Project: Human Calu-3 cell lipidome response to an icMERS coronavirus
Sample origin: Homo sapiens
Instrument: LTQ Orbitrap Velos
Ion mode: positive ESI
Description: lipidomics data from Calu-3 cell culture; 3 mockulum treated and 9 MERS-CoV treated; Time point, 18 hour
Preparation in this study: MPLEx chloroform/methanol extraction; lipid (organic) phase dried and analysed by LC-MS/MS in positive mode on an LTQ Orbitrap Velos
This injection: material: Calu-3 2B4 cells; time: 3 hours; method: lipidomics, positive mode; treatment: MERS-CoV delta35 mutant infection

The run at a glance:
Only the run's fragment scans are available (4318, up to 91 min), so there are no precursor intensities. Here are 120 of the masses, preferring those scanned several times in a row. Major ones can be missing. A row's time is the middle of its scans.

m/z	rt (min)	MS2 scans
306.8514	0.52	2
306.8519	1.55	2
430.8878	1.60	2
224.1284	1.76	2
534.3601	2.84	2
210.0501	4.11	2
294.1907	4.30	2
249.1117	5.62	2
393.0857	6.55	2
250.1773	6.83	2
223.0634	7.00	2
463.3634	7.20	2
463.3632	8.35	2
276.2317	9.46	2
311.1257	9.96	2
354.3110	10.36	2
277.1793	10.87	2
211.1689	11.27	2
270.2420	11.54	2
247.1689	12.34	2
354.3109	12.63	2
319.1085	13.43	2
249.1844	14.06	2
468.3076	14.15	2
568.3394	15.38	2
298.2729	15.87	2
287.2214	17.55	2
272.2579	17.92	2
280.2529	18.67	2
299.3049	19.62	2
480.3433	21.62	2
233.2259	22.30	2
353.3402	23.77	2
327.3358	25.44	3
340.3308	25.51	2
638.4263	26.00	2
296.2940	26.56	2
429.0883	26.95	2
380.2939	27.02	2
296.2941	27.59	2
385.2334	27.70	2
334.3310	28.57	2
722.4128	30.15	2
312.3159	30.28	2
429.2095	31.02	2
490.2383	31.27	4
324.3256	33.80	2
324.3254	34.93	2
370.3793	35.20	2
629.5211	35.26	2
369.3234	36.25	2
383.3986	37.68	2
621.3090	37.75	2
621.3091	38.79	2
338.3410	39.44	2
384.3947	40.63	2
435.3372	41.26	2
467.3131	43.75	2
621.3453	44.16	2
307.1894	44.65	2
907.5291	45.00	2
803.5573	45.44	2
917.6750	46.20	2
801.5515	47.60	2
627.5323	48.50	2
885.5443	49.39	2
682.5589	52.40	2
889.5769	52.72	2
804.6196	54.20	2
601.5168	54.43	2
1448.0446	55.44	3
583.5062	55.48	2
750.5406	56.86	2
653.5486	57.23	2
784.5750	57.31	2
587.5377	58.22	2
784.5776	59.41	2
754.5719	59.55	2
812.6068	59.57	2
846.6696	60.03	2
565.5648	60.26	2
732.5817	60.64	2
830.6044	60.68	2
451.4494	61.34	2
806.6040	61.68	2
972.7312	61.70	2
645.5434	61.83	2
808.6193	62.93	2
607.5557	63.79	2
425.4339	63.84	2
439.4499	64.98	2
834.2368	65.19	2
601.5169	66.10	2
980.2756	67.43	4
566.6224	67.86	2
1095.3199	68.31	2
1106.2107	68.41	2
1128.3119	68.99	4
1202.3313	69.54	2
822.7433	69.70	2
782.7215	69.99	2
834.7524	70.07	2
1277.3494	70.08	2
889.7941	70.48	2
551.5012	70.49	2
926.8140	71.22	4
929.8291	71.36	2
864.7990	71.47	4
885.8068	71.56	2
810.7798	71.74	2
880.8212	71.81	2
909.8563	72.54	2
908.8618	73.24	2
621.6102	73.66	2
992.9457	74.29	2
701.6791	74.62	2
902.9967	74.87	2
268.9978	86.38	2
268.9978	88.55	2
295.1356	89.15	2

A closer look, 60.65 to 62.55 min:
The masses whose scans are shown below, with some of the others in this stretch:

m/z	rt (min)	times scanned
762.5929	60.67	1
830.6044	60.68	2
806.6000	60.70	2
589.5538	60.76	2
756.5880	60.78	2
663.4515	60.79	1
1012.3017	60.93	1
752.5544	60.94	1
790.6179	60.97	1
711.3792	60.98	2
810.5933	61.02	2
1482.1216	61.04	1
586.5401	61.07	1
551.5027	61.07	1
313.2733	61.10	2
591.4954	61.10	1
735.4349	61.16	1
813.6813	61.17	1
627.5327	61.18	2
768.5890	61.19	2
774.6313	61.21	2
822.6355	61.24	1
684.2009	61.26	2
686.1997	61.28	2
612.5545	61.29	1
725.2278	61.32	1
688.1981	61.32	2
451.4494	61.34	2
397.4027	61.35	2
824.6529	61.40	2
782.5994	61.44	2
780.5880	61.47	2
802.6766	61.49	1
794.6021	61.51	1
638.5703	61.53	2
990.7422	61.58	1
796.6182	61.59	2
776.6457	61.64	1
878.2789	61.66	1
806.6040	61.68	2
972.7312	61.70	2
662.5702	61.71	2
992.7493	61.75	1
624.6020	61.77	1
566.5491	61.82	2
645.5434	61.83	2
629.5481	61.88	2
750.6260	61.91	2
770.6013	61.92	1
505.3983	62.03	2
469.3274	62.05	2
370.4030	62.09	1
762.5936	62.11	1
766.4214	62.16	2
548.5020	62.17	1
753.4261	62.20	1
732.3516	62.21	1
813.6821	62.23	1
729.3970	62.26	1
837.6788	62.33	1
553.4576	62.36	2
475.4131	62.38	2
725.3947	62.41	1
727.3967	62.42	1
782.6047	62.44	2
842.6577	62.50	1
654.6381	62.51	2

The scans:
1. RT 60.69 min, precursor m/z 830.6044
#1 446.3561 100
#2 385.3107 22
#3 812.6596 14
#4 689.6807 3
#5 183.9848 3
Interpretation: Ion formula C49H85NO7P+; adduct and structure open. A better scan would help confirm this.

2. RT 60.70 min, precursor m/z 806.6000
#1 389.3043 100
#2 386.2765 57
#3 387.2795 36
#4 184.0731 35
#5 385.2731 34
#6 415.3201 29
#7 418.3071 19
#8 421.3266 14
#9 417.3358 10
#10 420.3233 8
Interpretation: Best ion formula, uncertain: C47H85NO7P+. (p = 0.80).
Peak formulas, by exact mass: 420.3233 C22H47NO4P+ | 418.3071 C22H45NO4P+ | 417.3358 C27H45O3+ | 415.3201 C27H43O3+ | 389.3043 C25H41O3+ | 385.2731 C25H37O3+ | 184.0731 C5H15NO4P+

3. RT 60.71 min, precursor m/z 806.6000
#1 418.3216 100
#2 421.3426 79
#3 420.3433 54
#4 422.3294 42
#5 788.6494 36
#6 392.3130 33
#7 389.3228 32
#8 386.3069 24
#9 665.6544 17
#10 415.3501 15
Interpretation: Best ion formula, uncertain: C47H85NO7P+. A better scan would help confirm this. (p = 0.78).
Peak formulas, by exact mass: 421.3426 C23H50O4P+

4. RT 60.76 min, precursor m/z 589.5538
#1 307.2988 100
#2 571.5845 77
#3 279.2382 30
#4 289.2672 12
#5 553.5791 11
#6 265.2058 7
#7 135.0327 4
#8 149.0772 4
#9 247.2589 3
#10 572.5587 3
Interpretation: Ion formula C39H73O3+; adduct and structure open. A better scan would help confirm this.

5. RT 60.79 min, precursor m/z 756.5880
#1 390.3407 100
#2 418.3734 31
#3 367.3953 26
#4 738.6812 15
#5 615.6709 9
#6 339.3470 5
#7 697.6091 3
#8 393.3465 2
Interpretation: Ion formula C43H83NO7P+; adduct and structure open. (p = 0.97) Likely class: Glycerophospholipids. A better scan would help confirm this.

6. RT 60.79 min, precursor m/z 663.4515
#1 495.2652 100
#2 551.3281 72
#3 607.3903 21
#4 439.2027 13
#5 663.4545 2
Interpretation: Likely Tris(2,4-di-tert-butylphenyl)phosphate, CC(C)(C)c1ccc(OP(=O)(Oc2ccc(C(C)(C)C)cc2C(C)(C)C)Oc2ccc(C(C)(C)C)cc2C(C)(C)C)c(C(C)(C)C)c1 or a close isomer (C42H63O4P, [M+H]+). (p = 0.75).
Chance of each structure for C42H63O4P [M+H]+: Tris(2,4-di-tert-butylphenyl)phosphate, CC(C)(C)c1ccc(OP(=O)(Oc2ccc(C(C)(C)C)cc2C(C)(C)C)Oc2ccc(C(C)(C)C)cc2C(C)(C)C)c(C(C)(C)C)c1: 0.40 | tris(3,5-ditert-butylphenyl) phosphate, CC(C)(C)c1cc(OP(=O)(Oc2cc(C(C)(C)C)cc(C(C)(C)C)c2)Oc2cc(C(C)(C)C)cc(C(C)(C)C)c2)cc(C(C)(C)C)c1: 0.04 | none of these: 0.56
Peak formulas, by exact mass: 663.4545 C42H64O4P+ (precursor) | 607.3903 C38H56O4P+ loss of C4H8 | 551.3281 C34H48O4P+ | 495.2652 C30H40O4P+ | 439.2027 C26H32O4P+

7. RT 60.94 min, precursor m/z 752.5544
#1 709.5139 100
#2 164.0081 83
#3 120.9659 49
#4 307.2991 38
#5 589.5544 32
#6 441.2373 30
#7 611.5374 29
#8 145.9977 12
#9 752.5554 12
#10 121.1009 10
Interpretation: Probably PE O-36:2, C41H80NO7P, as [M+Na]+. Another ion of the same compound would help confirm this. (p = 0.86).
Peak formulas, by exact mass: 752.5554 C41H80NNaO7P+ (precursor) | 709.5139 C39H75NaO7P+ loss of C2H5N | 611.5374 C39H72NaO3+ | 589.5544 C39H73O3+ | 441.2373 C21H39NaO6P+ | 307.2991 C21H39O+ | 164.0081 C2H8NNaO4P+ | 145.9977 C2H6NNaO3P+ | 121.1009 C9H13+

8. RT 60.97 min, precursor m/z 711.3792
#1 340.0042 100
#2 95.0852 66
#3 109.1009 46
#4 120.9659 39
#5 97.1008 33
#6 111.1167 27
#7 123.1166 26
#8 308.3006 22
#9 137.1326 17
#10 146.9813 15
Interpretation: Low-mass fragments fit 137.1326 C10H17+, 123.1166 C9H15+, 111.1167 C8H15+, 109.1009 C8H13+, 97.1008 C7H13+, 95.0852 C7H11+. No formula scored well. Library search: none.

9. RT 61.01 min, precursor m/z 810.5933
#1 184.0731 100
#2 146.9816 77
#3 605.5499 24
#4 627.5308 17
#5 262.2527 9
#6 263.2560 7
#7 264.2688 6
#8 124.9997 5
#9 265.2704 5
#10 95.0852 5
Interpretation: Low-mass fragments fit 95.0852 C7H11+. No formula scored well. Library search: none. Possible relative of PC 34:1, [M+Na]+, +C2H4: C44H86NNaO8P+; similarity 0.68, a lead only.

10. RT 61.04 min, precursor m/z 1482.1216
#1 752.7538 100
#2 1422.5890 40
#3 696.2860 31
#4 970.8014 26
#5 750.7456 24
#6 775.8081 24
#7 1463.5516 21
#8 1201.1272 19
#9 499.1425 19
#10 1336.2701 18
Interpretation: Best ion formula, uncertain: C82H160N2NaO14P2+. Another ion of the same compound would help confirm this.

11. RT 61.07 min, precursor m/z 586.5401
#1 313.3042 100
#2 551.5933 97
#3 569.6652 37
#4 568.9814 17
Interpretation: Best ion formula, uncertain: C35H72NO5+. A better scan would help confirm this. Much of the strong signal is not assigned to this ion.

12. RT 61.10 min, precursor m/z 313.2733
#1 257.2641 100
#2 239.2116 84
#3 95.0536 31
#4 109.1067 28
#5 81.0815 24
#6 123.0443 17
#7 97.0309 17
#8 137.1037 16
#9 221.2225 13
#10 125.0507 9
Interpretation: Best ion formula, uncertain: C19H37O3+. A better scan would help confirm this.

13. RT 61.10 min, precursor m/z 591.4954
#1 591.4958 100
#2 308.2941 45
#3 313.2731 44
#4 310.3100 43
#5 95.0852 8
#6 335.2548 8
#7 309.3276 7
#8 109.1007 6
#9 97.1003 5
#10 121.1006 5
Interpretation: Best ion formula, uncertain: C35H68NaO5+.

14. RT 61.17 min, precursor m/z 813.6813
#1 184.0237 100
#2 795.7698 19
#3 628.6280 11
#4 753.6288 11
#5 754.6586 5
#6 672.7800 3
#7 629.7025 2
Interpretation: Best ion formula, uncertain: C47H94N2O6P+. A better scan would help confirm this.

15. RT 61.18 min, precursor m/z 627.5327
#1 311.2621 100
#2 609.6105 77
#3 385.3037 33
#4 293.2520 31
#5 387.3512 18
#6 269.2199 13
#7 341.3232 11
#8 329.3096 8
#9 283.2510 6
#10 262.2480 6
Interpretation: Best ion formula, uncertain: C41H71O4+. A better scan would help confirm this. Much of the strong signal is not assigned to this ion.

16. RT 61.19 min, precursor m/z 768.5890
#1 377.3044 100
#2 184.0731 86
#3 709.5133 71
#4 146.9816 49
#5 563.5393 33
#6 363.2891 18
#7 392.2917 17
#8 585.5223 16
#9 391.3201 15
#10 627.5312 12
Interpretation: Best ion formula, uncertain: C44H83NO7P+. A better scan would help confirm this. (p = 0.70).
Peak formulas, by exact mass: 709.5133 C41H74O7P+ loss of C3H9N | 627.5312 C41H71O4+ | 585.5223 C39H69O3+ | 563.5393 C37H71O3+ | 392.2917 C20H43NO4P+ | 391.3201 C25H43O3+ | 377.3044 C24H41O3+ | 363.2891 C23H39O3+ | 184.0731 C5H15NO4P+

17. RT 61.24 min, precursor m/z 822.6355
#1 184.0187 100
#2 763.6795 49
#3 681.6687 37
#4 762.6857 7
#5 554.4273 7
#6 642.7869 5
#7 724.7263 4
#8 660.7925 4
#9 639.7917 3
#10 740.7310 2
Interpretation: Best ion formula, uncertain: C48H89NO7P+. A better scan would help confirm this. Much of the strong signal is not assigned to this ion.

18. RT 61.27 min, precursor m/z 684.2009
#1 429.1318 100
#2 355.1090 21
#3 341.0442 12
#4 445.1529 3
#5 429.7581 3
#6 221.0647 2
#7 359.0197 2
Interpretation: Reads as siloxane background ion. A better scan would help confirm this. (p = 0.93)

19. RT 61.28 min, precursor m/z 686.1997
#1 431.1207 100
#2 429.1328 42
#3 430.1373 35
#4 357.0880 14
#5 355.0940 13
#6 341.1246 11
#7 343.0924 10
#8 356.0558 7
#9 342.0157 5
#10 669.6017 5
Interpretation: Reads as siloxane background ion. A better scan would help confirm this. (p = 0.93)

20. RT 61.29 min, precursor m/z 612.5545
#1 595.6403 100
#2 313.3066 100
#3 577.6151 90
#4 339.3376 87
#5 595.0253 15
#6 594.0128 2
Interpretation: Best ion formula, uncertain: C37H74NO5+. A better scan would help confirm this. Much of the strong signal is not assigned to this ion.

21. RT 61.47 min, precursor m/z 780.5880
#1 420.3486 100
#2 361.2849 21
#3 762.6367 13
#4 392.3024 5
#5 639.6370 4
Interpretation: Ion formula C45H83NO7P+; adduct and structure open. A better scan would help confirm this.

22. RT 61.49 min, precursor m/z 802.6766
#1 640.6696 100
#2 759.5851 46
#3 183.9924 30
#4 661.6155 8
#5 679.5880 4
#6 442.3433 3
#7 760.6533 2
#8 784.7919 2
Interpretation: Best ion formula, uncertain: C46H92NO9+. A better scan would help confirm this.

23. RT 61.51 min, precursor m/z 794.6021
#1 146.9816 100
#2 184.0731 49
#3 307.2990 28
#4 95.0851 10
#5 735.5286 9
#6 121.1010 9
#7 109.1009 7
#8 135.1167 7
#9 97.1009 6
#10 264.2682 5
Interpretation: A weak lead: PC O-36:2, C44H86NO7P, [M+Na]+. (p = 0.65).
Peak formulas, by exact mass: 735.5286 C41H77NaO7P+ loss of C3H9N | 307.2990 C21H39O+ | 264.2682 C18H34N+ | 146.9816 C2H5NaO4P+ | 135.1167 C10H15+ | 121.1010 C9H13+ | 109.1009 C8H13+ | 97.1009 C7H13+ | 95.0851 C7H11+

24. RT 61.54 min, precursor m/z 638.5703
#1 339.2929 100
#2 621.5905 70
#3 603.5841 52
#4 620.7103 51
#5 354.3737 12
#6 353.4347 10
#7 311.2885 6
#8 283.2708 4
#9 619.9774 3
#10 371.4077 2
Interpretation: Best ion formula, uncertain: C39H76NO5+. Much of the strong signal is not assigned to this ion.

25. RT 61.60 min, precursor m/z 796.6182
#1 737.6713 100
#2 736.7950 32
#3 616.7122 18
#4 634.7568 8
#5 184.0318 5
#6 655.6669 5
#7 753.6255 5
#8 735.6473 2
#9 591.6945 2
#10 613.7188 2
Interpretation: Best ion formula, uncertain: C44H88NNaO7P+. A better scan would help confirm this. Much of the strong signal is not assigned to this ion.

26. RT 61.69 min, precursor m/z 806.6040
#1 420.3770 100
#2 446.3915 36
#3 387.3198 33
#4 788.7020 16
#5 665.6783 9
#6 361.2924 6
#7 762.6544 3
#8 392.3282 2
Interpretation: Ion formula C47H85NO7P+; adduct and structure open. A better scan would help confirm this.

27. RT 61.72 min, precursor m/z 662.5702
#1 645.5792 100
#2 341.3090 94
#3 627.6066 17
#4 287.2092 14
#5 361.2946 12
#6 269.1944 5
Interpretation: Best ion formula, uncertain: C41H76NO5+. A better scan would help confirm this.

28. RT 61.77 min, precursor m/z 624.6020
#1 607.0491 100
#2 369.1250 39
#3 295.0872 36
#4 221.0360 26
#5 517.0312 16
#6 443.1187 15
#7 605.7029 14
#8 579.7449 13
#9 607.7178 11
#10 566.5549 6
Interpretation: Reads as siloxane background ion. A better scan would help confirm this. (p = 0.93)

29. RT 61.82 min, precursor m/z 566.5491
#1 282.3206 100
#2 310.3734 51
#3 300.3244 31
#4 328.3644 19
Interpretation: Best ion formula, uncertain: C36H72NO3+. A better scan would help confirm this. Much of the strong signal is not assigned to this ion.

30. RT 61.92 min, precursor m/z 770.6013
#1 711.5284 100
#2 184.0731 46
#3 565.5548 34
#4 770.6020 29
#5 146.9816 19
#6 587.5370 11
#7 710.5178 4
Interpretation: Best ion formula, uncertain: C42H86NNaO7P+. (p = 0.81). Likely class: Glycerophospholipids.
Peak formulas, by exact mass: 770.6020 C42H86NNaO7P+ (precursor) | 711.5284 C39H77NaO7P+ loss of C3H9N | 565.5548 C37H73O3+ | 146.9816 C2H5NaO4P+

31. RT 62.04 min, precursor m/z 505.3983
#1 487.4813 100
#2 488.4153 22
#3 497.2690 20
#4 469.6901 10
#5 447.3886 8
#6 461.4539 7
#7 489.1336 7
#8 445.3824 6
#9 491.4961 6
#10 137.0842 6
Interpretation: Best ion formula, uncertain: C30H53N2O4+. A better scan would help confirm this.

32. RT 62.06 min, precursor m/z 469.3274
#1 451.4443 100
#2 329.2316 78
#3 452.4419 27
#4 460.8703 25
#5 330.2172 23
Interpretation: Best ion formula, uncertain: C26H41N6O2+.

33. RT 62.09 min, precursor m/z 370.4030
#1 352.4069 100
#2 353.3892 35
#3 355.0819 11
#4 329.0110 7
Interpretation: Best ion formula, uncertain: C24H52NO+. A better scan would help confirm this.

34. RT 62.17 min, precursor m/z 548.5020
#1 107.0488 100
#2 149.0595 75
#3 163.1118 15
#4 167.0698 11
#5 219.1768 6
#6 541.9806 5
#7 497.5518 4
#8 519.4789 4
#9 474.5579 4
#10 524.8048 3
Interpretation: Likely Irganox 1076, CCCCCCCCCCCCCCCCCCOC(=O)CCc1cc(C(C)(C)C)c(O)c(C(C)(C)C)c1 or a close isomer (C35H62O3, [M+NH4]+). (p = 0.80). Likely class: Fatty Acyls.
Peak formulas, by exact mass: 167.0698 C9H11O3+ | 163.1118 C11H15O+ | 149.0595 C9H9O2+ | 107.0488 C7H7O+

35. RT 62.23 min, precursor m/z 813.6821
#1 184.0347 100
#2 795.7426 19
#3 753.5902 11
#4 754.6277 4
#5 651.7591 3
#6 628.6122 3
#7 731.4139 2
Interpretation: Best ion formula, uncertain: C47H94N2O6P+. Another ion of the same compound would help confirm this. Much of the strong signal is not assigned to this ion.

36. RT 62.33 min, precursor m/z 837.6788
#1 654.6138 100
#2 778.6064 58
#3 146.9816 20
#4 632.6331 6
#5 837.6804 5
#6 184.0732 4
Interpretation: Probably SM 42:1;O2, C47H95N2O6P, as [M+Na]+. (p = 0.83).
Peak formulas, by exact mass: 837.6804 C47H95N2NaO6P+ (precursor) | 778.6064 C44H86NNaO6P+ loss of C3H9N | 654.6138 C42H81NNaO2+ | 632.6331 C42H82NO2+ | 146.9816 C2H5NaO4P+

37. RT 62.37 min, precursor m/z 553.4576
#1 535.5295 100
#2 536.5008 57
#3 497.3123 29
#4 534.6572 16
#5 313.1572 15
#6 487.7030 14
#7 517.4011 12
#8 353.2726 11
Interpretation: Ion formula C35H62NaO3+; adduct and structure open. Another ion of the same compound would help confirm this.

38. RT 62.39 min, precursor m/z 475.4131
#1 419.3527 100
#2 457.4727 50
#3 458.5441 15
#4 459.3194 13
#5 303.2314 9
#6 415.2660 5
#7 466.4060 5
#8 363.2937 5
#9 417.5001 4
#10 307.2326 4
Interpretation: Best ion formula, uncertain: C31H55O3+. (p = 0.78).
Peak formulas, by exact mass: 419.3527 C27H47O3+ loss of C4H8 | 303.2314 C20H31O2+

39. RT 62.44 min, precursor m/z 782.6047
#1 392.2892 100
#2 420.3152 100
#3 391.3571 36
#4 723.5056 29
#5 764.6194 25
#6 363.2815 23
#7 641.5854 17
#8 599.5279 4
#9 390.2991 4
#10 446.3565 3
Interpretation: Best ion formula, uncertain: C45H85NO7P+. (p = 0.62).
Peak formulas, by exact mass: 641.5854 C43H77O3+ | 391.3571 C26H47O2+

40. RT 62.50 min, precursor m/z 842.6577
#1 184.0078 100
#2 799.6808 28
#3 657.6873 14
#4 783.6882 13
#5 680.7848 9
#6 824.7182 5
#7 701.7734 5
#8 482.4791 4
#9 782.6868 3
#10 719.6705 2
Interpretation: Best ion formula, uncertain: C48H93NO8P+. A better scan would help confirm this.

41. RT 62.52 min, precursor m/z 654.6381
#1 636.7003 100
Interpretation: Best ion formula, uncertain: C41H84NO4+. Much of the strong signal is not assigned to this ion.

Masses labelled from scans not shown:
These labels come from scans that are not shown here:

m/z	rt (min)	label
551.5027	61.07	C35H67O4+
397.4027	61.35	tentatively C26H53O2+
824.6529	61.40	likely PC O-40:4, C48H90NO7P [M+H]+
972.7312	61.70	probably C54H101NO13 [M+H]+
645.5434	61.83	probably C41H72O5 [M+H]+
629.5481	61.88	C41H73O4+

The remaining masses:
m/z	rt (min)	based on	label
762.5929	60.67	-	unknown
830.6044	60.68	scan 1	probably C49H85NO7P+
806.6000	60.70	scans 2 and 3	tentatively C47H85NO7P+
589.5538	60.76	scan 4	probably C39H73O3+
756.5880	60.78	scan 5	probably C43H83NO7P+
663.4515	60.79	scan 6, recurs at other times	likely Tris(2,4-di-tert-butylphenyl)phosphate or an isomer, C42H63O4P [M+H]+, usually a lab contaminant (perhaps background, or a peak's tail)
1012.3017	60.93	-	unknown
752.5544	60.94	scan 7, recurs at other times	likely PE O-36:2, C41H80NO7P [M+Na]+ (perhaps background, or a peak's tail)
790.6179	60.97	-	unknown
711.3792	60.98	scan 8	unknown
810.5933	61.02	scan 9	unknown
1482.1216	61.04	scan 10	tentatively C82H160N2NaO14P2+
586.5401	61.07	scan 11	tentatively C35H72NO5+ (the spectrum may be mixed)
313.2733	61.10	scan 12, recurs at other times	tentatively C19H37O3+ (perhaps background, or a peak's tail)
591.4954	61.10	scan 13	tentatively C35H68NaO5+
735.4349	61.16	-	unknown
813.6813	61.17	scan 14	tentatively C47H94N2O6P+
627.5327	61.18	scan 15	tentatively C41H71O4+ (the spectrum may be mixed)
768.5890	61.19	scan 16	tentatively C44H83NO7P+
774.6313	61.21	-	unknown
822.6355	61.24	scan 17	tentatively C48H89NO7P+ (the spectrum may be mixed)
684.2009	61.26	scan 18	probably a siloxane background ion
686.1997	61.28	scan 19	probably a siloxane background ion
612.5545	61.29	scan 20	tentatively C37H74NO5+ (the spectrum may be mixed)
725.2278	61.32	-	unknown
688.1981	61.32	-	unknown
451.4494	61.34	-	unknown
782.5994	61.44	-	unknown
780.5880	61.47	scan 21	probably C45H83NO7P+
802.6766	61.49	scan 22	tentatively C46H92NO9+
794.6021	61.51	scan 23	tentatively PC O-36:2, C44H86NO7P [M+Na]+
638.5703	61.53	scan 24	tentatively C39H76NO5+ (the spectrum may be mixed)
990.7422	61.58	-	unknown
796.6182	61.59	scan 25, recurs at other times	tentatively C44H88NNaO7P+ (the spectrum may be mixed) (perhaps background, or a peak's tail)
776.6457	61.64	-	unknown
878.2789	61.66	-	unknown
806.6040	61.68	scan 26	probably C47H85NO7P+
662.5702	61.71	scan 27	tentatively C41H76NO5+
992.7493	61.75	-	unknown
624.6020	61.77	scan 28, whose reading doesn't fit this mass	unknown
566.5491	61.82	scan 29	tentatively C36H72NO3+ (the spectrum may be mixed)
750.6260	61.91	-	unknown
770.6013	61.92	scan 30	tentatively C42H86NNaO7P+
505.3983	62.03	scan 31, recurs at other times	tentatively C30H53N2O4+ (perhaps background, or a peak's tail)
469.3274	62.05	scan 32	tentatively C26H41N6O2+
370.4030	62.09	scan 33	tentatively C24H52NO+
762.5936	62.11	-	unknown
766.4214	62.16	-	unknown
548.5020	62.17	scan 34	likely Irganox 1076 or an isomer, C35H62O3 [M+NH4]+, usually a lab contaminant
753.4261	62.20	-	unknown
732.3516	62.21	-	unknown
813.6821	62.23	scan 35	tentatively C47H94N2O6P+ (the spectrum may be mixed)
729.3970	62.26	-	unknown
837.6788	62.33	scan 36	likely SM 42:1;O2, C47H95N2O6P [M+Na]+
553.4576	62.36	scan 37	probably C35H62NaO3+
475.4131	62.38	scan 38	tentatively C31H55O3+
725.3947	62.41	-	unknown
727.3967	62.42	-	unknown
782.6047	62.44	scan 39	tentatively C45H85NO7P+
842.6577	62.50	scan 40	tentatively C48H93NO8P+
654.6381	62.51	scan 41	tentatively C41H84NO4+ (the spectrum may be mixed)